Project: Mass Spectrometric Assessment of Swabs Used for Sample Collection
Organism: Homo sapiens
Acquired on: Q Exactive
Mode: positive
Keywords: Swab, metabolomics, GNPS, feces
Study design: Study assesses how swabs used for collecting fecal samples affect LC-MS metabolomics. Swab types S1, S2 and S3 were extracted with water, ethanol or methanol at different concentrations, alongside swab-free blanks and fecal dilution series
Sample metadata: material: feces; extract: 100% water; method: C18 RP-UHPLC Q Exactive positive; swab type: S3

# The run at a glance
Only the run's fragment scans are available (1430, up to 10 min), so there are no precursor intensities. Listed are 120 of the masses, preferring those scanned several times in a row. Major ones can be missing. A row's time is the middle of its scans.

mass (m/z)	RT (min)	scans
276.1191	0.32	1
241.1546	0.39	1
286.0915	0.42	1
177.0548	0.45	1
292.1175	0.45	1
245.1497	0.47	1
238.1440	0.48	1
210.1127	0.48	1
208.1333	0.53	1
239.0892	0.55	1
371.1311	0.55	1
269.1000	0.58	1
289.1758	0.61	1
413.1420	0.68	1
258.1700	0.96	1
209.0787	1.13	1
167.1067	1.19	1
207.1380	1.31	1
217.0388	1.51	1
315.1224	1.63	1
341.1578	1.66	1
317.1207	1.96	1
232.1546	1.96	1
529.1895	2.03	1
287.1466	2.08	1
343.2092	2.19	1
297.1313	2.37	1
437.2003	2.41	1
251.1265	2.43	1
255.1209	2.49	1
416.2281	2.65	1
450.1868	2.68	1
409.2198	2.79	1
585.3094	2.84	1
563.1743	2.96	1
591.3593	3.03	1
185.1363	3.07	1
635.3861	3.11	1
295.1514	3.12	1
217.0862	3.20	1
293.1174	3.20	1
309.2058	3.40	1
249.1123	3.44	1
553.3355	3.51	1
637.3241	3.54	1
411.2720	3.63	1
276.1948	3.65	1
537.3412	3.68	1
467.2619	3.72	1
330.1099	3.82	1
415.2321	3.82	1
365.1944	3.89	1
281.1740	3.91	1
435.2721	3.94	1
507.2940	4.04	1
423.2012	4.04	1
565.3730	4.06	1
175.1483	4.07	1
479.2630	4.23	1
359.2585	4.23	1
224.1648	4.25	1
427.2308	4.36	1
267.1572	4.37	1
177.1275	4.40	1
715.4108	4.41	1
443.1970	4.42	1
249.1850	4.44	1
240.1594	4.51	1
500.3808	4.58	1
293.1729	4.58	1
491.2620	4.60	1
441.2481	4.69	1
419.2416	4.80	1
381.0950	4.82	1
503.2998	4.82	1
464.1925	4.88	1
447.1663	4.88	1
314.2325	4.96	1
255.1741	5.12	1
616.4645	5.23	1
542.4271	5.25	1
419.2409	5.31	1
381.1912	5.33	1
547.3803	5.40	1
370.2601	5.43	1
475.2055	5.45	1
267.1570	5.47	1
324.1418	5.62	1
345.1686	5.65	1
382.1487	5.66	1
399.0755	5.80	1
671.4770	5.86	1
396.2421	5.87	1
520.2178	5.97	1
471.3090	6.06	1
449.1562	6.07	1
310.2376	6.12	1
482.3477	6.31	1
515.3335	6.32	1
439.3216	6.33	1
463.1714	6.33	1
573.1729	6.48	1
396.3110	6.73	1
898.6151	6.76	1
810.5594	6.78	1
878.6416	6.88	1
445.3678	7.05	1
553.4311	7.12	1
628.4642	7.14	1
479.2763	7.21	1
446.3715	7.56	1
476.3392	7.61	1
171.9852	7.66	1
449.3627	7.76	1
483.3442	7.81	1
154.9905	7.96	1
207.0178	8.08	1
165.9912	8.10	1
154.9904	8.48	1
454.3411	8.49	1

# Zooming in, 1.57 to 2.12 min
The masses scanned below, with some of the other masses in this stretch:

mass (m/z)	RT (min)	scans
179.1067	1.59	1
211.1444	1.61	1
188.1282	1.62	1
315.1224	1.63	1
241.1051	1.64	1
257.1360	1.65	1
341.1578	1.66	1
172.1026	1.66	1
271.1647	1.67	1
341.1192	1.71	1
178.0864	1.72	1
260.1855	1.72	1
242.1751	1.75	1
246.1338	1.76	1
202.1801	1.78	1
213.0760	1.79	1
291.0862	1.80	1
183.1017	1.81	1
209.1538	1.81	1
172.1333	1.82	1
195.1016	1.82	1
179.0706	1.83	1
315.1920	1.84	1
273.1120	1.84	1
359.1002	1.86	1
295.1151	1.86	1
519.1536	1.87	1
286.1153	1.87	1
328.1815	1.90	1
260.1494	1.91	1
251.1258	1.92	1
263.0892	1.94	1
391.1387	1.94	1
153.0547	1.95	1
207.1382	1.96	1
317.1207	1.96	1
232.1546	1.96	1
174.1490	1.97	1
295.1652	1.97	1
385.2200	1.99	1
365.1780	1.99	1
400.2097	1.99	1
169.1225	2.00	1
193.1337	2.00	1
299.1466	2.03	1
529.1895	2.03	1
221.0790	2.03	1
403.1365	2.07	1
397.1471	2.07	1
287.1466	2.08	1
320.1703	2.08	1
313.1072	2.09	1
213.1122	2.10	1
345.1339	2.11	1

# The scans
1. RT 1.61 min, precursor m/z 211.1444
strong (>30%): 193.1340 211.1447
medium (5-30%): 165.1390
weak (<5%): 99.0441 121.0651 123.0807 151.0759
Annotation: Likely formula C11H18N2O2 ([M+H]+, ion C11H19N2O2+). (p = 0.92).
Possible structures for C11H18N2O2 [M+H]+ (probability): 8-(1H-imidazol-5-yl)octanoic acid, O=C(O)CCCCCCCc1cnc[nH]1, p=49%; not listed, p=51%
Peaks: m/z 99.0441 C5H7O2+; m/z 121.0651 C8H9O+ (C3H10N2O lost); m/z 123.0807 C8H11O+ (C3H8N2O lost); m/z 151.0759 C9H11O2+ (C2H8N2 lost); m/z 165.1390 C10H17N2+ (CH2O2 lost); m/z 193.1340 C11H17N2O+ (H2O lost); m/z 211.1447 C11H19N2O2+ precursor

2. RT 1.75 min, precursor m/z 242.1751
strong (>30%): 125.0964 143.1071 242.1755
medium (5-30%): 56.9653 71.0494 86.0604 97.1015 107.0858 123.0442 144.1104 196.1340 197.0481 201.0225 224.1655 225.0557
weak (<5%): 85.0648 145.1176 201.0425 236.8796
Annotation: Ion formula probably C13H24NO3+. (p = 0.65).
Peaks: m/z 71.0494 C4H7O+; m/z 85.0648 C5H9O+; m/z 86.0604 C4H8NO+; m/z 97.1015 C7H13+; m/z 107.0858 C8H11+; m/z 123.0442 C7H7O2+; m/z 125.0964 C8H13O+; m/z 143.1071 C8H15O2+ (C5H9NO lost); m/z 196.1340 C11H18NO2+ (C2H6O lost); m/z 224.1655 C13H22NO2+ (H2O lost); m/z 242.1755 C13H24NO3+ precursor

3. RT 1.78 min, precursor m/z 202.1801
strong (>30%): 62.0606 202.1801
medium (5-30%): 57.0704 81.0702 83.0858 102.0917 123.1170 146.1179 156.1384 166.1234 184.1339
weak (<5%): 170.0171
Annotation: [M+H]+ of C11H23NO2, probably 4-Hydroxy-1-(2-hydroxyethyl)-2,2,6,6-tetramethylpiperidine, CC1(C)CC(O)CC(C)(C)N1CCO. (p = 0.82).
Possible structures for C11H23NO2 [M+H]+ (probability): 4-Hydroxy-1-(2-hydroxyethyl)-2,2,6,6-tetramethylpiperidine, CC1(C)CC(O)CC(C)(C)N1CCO, p=82%; not listed, p=18%
Peaks: m/z 57.0704 C4H9+; m/z 62.0606 C2H8NO+; m/z 81.0702 C6H9+; m/z 83.0858 C6H11+; m/z 102.0917 C5H12NO+; m/z 123.1170 C9H15+; m/z 146.1179 C7H16NO2+ (C4H8 lost); m/z 156.1384 C9H18NO+ (C2H6O lost); m/z 202.1801 C11H24NO2+ precursor

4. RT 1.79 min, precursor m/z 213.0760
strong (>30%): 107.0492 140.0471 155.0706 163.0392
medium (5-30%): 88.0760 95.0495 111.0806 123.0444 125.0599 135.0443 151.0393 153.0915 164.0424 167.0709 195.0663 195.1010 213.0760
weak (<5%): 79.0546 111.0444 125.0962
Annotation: [M+H]+ of C10H12O5, probably Danielone, COc1cc(C(=O)CO)cc(OC)c1O. (p = 0.73). Likely class: Organooxygen compounds.
Possible structures for C10H12O5 [M+H]+ (probability): Danielone, COc1cc(C(=O)CO)cc(OC)c1O, p=73%; not listed, p=27%
Peaks: m/z 79.0546 C6H7+; m/z 95.0495 C6H7O+; m/z 107.0492 C7H7O+; m/z 111.0444 C6H7O2+; m/z 111.0806 C7H11O+; m/z 123.0444 C7H7O2+ (C3H6O3 lost); m/z 125.0599 C7H9O2+ (C3H4O3 lost); m/z 125.0962 C8H13O+ (C2O4 lost); m/z 135.0443 C8H7O2+ methylenedioxybenzyl or methoxybenzoyl; m/z 140.0471 C7H8O3+•; m/z 151.0393 C8H7O3+ (C2H6O2 lost); m/z 155.0706 C8H11O3+ (*c1cc(OC)c(O)c(OC)c1); m/z 163.0392 C9H7O3+; m/z 167.0709 C9H11O3+ (CH2O2 lost); m/z 195.0663 C10H11O4+ (H2O lost); m/z 213.0760 C10H13O5+ precursor

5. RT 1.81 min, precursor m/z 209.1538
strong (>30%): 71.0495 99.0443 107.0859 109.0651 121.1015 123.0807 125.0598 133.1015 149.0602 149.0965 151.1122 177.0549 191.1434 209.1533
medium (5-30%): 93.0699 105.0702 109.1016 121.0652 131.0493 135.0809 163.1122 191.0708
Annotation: Likely formula C13H20O2 ([M+H]+, ion C13H21O2+). (p = 0.83).
Peaks: m/z 71.0495 C4H7O+; m/z 93.0699 C7H9+; m/z 99.0443 C5H7O2+; m/z 105.0702 C8H9+; m/z 107.0859 C8H11+; m/z 109.0651 C7H9O+; m/z 109.1016 C8H13+; m/z 121.0652 C8H9O+ (C5H12O lost); m/z 121.1015 C9H13+ (C4H8O2 lost); m/z 123.0807 C8H11O+ (C5H10O lost); m/z 125.0598 C7H9O2+ (C6H12 lost); m/z 133.1015 C10H13+ (C3H8O2 lost); m/z 135.0809 C9H11O+ (C4H10O lost); m/z 149.0965 C10H13O+ (C3H8O lost); m/z 151.1122 C10H15O+ (C3H6O lost); m/z 163.1122 C11H15O+ (C2H6O lost); m/z 191.1434 C13H19O+ (H2O lost); m/z 209.1533 C13H21O2+ precursor

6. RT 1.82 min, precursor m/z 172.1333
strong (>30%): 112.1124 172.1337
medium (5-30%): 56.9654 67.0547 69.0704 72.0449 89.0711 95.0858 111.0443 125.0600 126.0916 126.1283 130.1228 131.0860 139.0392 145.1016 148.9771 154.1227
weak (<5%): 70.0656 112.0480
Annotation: The ion is C9H18NO2+. (p = 0.97).
Peaks: m/z 67.0547 C5H7+; m/z 69.0704 C5H9+; m/z 70.0656 C4H8N+; m/z 72.0449 C3H6NO+; m/z 95.0858 C7H11+ (C2H7NO2 lost); m/z 112.1124 C7H14N+ (C2H4O2 lost); m/z 126.0916 C7H12NO+ (C2H6O lost); m/z 126.1283 C8H16N+ (CH2O2 lost); m/z 130.1228 C7H16NO+ (C2H2O lost); m/z 154.1227 C9H16NO+ (H2O lost); m/z 172.1337 C9H18NO2+ precursor

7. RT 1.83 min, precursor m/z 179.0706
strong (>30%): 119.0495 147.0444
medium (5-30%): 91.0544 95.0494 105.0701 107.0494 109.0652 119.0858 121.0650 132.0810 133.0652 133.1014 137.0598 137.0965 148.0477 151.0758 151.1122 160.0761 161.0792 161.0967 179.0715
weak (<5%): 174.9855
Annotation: Tentatively Methyl 4-hydroxycinnamate, COC(=O)C=Cc1ccc(O)cc1 or a related isomer (C10H10O3, [M+H]+). (p = 0.53).
Possible structures for C10H10O3 [M+H]+ (probability): Methyl 4-hydroxycinnamate, COC(=O)C=Cc1ccc(O)cc1, p=39%; Coniferyl aldehyde, COc1cc(C=CC=O)ccc1O, p=7%; not listed, p=54%
Peaks: m/z 91.0544 C7H7+ (C3H4O3 lost); m/z 95.0494 C6H7O+ (C4H4O2 lost); m/z 105.0701 C8H9+ (C2H2O3 lost); m/z 107.0494 C7H7O+ (C3H4O2 lost); m/z 109.0652 C7H9O+ (C3H2O2 lost); m/z 119.0495 C8H7O+ (C2H4O2 lost); m/z 121.0650 C8H9O+ (C2H2O2 lost); m/z 133.0652 C9H9O+ (CH2O2 lost); m/z 137.0598 C8H9O2+ (C2H2O lost); m/z 147.0444 C9H7O2+ (CH4O lost); m/z 151.0758 C9H11O2+ (CO lost); m/z 179.0715 C10H11O3+ precursor

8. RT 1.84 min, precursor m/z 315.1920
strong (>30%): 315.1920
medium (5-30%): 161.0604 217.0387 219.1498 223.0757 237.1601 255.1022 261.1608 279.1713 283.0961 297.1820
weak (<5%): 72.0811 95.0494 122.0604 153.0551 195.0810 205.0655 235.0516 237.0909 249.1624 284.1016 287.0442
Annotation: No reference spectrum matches. No formula scored well. Losses from the precursor: H2O to 297.1820, 2 H2O to 279.1713, 3 H2O to 261.1608. Fragments with one fitting formula: 153.0551 C8H9O3+, 122.0604 C7H8NO+, 95.0494 C6H7O+, 72.0811 C4H10N+.

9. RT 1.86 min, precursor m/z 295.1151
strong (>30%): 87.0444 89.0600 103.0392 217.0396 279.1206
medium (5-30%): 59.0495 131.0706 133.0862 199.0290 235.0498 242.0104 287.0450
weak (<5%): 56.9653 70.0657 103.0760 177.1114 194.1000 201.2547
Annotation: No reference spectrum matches. No formula scored well. Fragments with one fitting formula: 133.0862 C6H13O3+, 131.0706 C6H11O3+, 103.0392 C4H7O3+, 89.0600 C4H9O2+, 87.0444 C4H7O2+, 59.0495 C3H7O+. Commonly read as 133.0862 (polyethylene glycol unit), 89.0600 (polyethylene glycol unit), though other structures fit.

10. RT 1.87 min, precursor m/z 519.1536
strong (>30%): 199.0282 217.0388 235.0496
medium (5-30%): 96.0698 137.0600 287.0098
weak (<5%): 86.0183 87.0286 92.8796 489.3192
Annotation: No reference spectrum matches. Formula candidates: C22H33O10P2+, score 0.33.

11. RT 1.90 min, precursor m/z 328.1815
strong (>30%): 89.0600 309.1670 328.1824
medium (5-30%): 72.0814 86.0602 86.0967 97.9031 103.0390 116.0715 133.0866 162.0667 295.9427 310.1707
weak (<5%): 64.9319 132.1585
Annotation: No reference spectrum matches. No formula scored well. Fragments with one fitting formula: 133.0866 C6H13O3+, 116.0715 C5H10NO2+, 103.0390 C4H7O3+, 89.0600 C4H9O2+, 86.0967 C5H12N+, 86.0602 C4H8NO+, 72.0814 C4H10N+. Commonly read as 89.0600 (polyethylene glycol unit), 86.0967 (leucine or isoleucine immonium), though other structures fit.

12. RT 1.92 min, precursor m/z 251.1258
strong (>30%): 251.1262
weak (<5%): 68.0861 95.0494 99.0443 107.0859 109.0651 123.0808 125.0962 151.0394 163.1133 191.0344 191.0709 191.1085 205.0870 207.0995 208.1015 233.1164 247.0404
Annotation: The ion is C12H20NaO4+. Another ion of the same compound would help confirm this.

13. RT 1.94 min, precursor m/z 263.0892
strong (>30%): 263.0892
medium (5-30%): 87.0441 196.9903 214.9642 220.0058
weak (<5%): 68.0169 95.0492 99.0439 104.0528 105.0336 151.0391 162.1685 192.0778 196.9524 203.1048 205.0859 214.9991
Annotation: Ion formula probably C12H16NaO5+. Another ion of the same compound would help confirm this.

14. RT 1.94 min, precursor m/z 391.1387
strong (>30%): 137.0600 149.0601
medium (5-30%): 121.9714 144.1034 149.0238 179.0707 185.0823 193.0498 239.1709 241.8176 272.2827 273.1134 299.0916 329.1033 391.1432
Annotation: Ion formula probably C20H23O8+. (p = 0.83).
Peaks: m/z 137.0600 C8H9O2+; m/z 149.0238 C8H5O3+; m/z 149.0601 C9H9O2+; m/z 179.0707 C10H11O3+; m/z 193.0498 C10H9O4+; m/z 273.1134 C16H17O4+; m/z 299.0916 C17H15O5+ (C3H8O3 lost); m/z 329.1033 C18H17O6+ (C2H6O2 lost); m/z 391.1432 C20H23O8+ precursor

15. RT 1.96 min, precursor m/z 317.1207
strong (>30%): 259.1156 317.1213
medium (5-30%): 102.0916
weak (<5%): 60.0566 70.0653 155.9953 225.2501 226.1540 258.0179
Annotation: Ion formula probably C12H22NaO8+. This scan alone may not settle the call. (p = 0.85).
Peaks: m/z 259.1156 C10H20NaO6+ (C2H2O2 lost); m/z 317.1213 C12H22NaO8+ precursor

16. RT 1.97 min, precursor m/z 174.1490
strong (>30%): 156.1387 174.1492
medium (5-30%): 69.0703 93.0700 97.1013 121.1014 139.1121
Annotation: Tentatively 9-aminononanoic acid, NCCCCCCCCC(=O)O (C9H19NO2, [M+H]+). (p = 0.68).
Possible structures for C9H19NO2 [M+H]+ (probability): 9-aminononanoic acid, NCCCCCCCCC(=O)O, p=68%; not listed, p=32%
Peaks: m/z 69.0703 C5H9+; m/z 93.0700 C7H9+; m/z 97.1013 C7H13+ (C2H7NO2 lost); m/z 121.1014 C9H13+ (2 H2O + NH3 lost); m/z 139.1121 C9H15O+ (H2O + NH3 lost); m/z 156.1387 C9H18NO+ (H2O lost); m/z 174.1492 C9H20NO2+ precursor

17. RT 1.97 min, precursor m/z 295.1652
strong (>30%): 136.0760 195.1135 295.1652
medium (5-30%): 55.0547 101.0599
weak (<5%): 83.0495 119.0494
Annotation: Likely formula C15H22N2O4 ([M+H]+, ion C15H23N2O4+). (p = 0.99). Likely class: Carboxylic acids and derivatives.
Possible structures for C15H22N2O4 [M+H]+ (probability): H-Tyr-Ile-OH, CCC(C)C(NC(=O)C(N)Cc1ccc(O)cc1)C(=O)O, p=15%; H-Tyr-Leu-OH, CC(C)CC(NC(=O)C(N)Cc1ccc(O)cc1)C(=O)O, p=9%; not listed, p=76%
Peaks: m/z 55.0547 C4H7+; m/z 83.0495 C5H7O+; m/z 101.0599 C5H9O2+; m/z 119.0494 C8H7O+; m/z 136.0760 C8H10NO+; m/z 195.1135 C10H15N2O2+; m/z 295.1652 C15H23N2O4+ precursor

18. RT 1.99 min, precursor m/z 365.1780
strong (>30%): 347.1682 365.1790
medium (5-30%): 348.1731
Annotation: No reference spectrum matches. Formula candidates: C20H29O4S+, score 0.41. Losses from the precursor: H2O to 347.1682.

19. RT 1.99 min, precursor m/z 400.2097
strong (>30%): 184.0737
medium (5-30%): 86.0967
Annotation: A weak lead: LPC 8:0;O, C16H34NO8P, [M+H]+. (p = 0.51).
Peaks: m/z 86.0967 C5H12N+; m/z 184.0737 C5H15NO4P+

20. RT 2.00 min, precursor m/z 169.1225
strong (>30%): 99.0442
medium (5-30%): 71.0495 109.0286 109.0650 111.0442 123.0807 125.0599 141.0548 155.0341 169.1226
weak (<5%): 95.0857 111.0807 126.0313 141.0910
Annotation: Likely formula C10H16O2 ([M+H]+, ion C10H17O2+). (p = 0.86).
Peaks: m/z 71.0495 C4H7O+ (C6H10O lost); m/z 95.0857 C7H11+ (C3H6O2 lost); m/z 99.0442 C5H7O2+ (C5H10 lost); m/z 109.0650 C7H9O+ (C3H8O lost); m/z 111.0442 C6H7O2+ (C4H10 lost); m/z 111.0807 C7H11O+ (C3H6O lost); m/z 123.0807 C8H11O+ (C2H6O lost); m/z 125.0599 C7H9O2+ (C3H8 lost); m/z 141.0910 C8H13O2+ (C2H4 lost); m/z 169.1226 C10H17O2+ precursor

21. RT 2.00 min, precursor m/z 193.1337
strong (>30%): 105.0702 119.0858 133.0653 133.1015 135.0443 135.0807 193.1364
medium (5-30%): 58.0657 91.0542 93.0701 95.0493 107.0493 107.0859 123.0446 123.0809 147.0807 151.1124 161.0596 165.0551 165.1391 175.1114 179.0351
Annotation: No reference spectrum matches. No formula scored well. Losses from the precursor: CO to 165.1391. Fragments with one fitting formula: 165.1391 C10H17N2+, 151.1124 C10H15O+, 135.0807 C9H11O+, 133.1015 C10H13+, 123.0809 C8H11O+, 119.0858 C9H11+, 107.0859 C8H11+, 107.0493 C7H7O+, 105.0702 C8H9+, 95.0493 C6H7O+, 93.0701 C7H9+, 91.0542 C7H7+, 58.0657 C3H8N+. Commonly read as 91.0542 (benzyl or tropylium), though other structures fit.

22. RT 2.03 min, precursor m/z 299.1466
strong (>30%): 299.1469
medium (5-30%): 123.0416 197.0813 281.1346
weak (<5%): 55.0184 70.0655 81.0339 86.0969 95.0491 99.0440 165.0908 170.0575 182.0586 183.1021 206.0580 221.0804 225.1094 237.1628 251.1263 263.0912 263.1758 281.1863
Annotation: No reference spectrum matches. No formula scored well. Fragments with one fitting formula: 99.0440 C5H7O2+, 95.0491 C6H7O+, 86.0969 C5H12N+, 81.0339 C5H5O+, 70.0655 C4H8N+, 55.0184 C3H3O+.

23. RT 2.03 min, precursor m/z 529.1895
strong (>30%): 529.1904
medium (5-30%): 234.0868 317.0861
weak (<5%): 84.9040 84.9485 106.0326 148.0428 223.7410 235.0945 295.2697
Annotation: Likely formula C22H34O13 ([M+Na]+, ion C22H34NaO13+). (p = 0.79).
Peaks: m/z 234.0868 C11H15NaO4+•; m/z 235.0945 C11H16NaO4+; m/z 529.1904 C22H34NaO13+ precursor

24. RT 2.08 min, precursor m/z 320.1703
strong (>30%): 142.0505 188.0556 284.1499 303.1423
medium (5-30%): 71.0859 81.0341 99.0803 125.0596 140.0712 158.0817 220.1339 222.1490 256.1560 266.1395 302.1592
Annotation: Likely formula C14H25NO7 ([M+H]+, ion C14H26NO7+). (p = 0.95).
Peaks: m/z 71.0859 C5H11+; m/z 81.0341 C5H5O+; m/z 99.0803 C6H11O+; m/z 125.0596 C7H9O2+; m/z 140.0712 C7H10NO2+; m/z 142.0505 C6H8NO3+; m/z 158.0817 C7H12NO3+; m/z 188.0556 C7H10NO5+; m/z 220.1339 C13H18NO2+; m/z 222.1490 C13H20NO2+; m/z 266.1395 C14H20NO4+ (3 H2O lost); m/z 284.1499 C14H22NO5+ (2 H2O lost); m/z 302.1592 C14H24NO6+ (H2O lost)

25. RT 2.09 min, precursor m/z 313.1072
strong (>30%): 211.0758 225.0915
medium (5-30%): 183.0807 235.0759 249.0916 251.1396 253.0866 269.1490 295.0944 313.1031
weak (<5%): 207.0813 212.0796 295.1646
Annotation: The ion is C18H17O5+. (p = 1.00).
Peaks: m/z 183.0807 C13H11O+; m/z 207.0813 C15H11O+; m/z 211.0758 C14H11O2+; m/z 225.0915 C15H13O2+ (C3H4O3 lost); m/z 235.0759 C16H11O2+ (C2H6O3 lost); m/z 249.0916 C17H13O2+ (CH2O2 + H2O lost); m/z 253.0866 C16H13O3+ (C2H4O2 lost)

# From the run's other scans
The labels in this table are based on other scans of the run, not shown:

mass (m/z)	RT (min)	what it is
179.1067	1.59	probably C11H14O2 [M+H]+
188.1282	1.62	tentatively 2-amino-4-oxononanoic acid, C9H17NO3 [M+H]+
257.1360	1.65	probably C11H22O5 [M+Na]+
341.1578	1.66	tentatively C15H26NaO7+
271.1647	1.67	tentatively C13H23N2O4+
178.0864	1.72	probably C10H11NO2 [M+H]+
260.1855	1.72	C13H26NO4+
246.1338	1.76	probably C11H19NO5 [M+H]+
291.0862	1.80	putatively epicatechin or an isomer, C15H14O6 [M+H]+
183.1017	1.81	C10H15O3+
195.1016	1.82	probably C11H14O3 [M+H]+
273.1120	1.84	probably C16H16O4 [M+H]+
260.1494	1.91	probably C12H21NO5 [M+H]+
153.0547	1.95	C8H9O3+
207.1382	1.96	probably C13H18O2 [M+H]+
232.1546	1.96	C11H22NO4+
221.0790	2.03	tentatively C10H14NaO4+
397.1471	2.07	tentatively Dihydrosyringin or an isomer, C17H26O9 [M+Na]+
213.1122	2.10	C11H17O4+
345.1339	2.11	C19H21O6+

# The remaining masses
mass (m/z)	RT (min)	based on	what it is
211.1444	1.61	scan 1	probably C11H18N2O2 [M+H]+
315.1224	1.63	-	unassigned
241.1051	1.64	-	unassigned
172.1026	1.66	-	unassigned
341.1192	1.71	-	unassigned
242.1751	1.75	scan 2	tentatively C13H24NO3+
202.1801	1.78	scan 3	likely 4-Hydroxy-1-(2-hydroxyethyl)-2,2,6,6-tetramethylpiperidine, C11H23NO2 [M+H]+, usually a lab contaminant
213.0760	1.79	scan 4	likely Danielone, C10H12O5 [M+H]+
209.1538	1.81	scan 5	probably C13H20O2 [M+H]+
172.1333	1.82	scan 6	C9H18NO2+
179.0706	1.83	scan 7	tentatively Methyl 4-hydroxycinnamate or an isomer, C10H10O3 [M+H]+
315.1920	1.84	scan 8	unassigned
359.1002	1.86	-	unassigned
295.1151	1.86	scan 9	unassigned
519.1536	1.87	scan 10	unassigned
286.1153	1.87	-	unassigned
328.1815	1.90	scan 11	unassigned
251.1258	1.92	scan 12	probably C12H20NaO4+
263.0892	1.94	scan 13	tentatively C12H16NaO5+
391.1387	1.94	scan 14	tentatively C20H23O8+
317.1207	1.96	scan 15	tentatively C12H22NaO8+
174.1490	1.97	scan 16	tentatively 9-aminononanoic acid, C9H19NO2 [M+H]+
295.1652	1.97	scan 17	probably C15H22N2O4 [M+H]+
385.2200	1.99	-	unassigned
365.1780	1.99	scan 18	unassigned
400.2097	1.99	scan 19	tentatively LPC 8:0;O, C16H34NO8P [M+H]+
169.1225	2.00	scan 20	probably C10H16O2 [M+H]+
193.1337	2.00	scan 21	unassigned
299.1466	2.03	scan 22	unassigned
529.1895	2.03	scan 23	probably C22H34O13 [M+Na]+
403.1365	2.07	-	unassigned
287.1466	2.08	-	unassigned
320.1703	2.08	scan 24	probably C14H25NO7 [M+H]+
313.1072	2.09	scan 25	C18H17O5+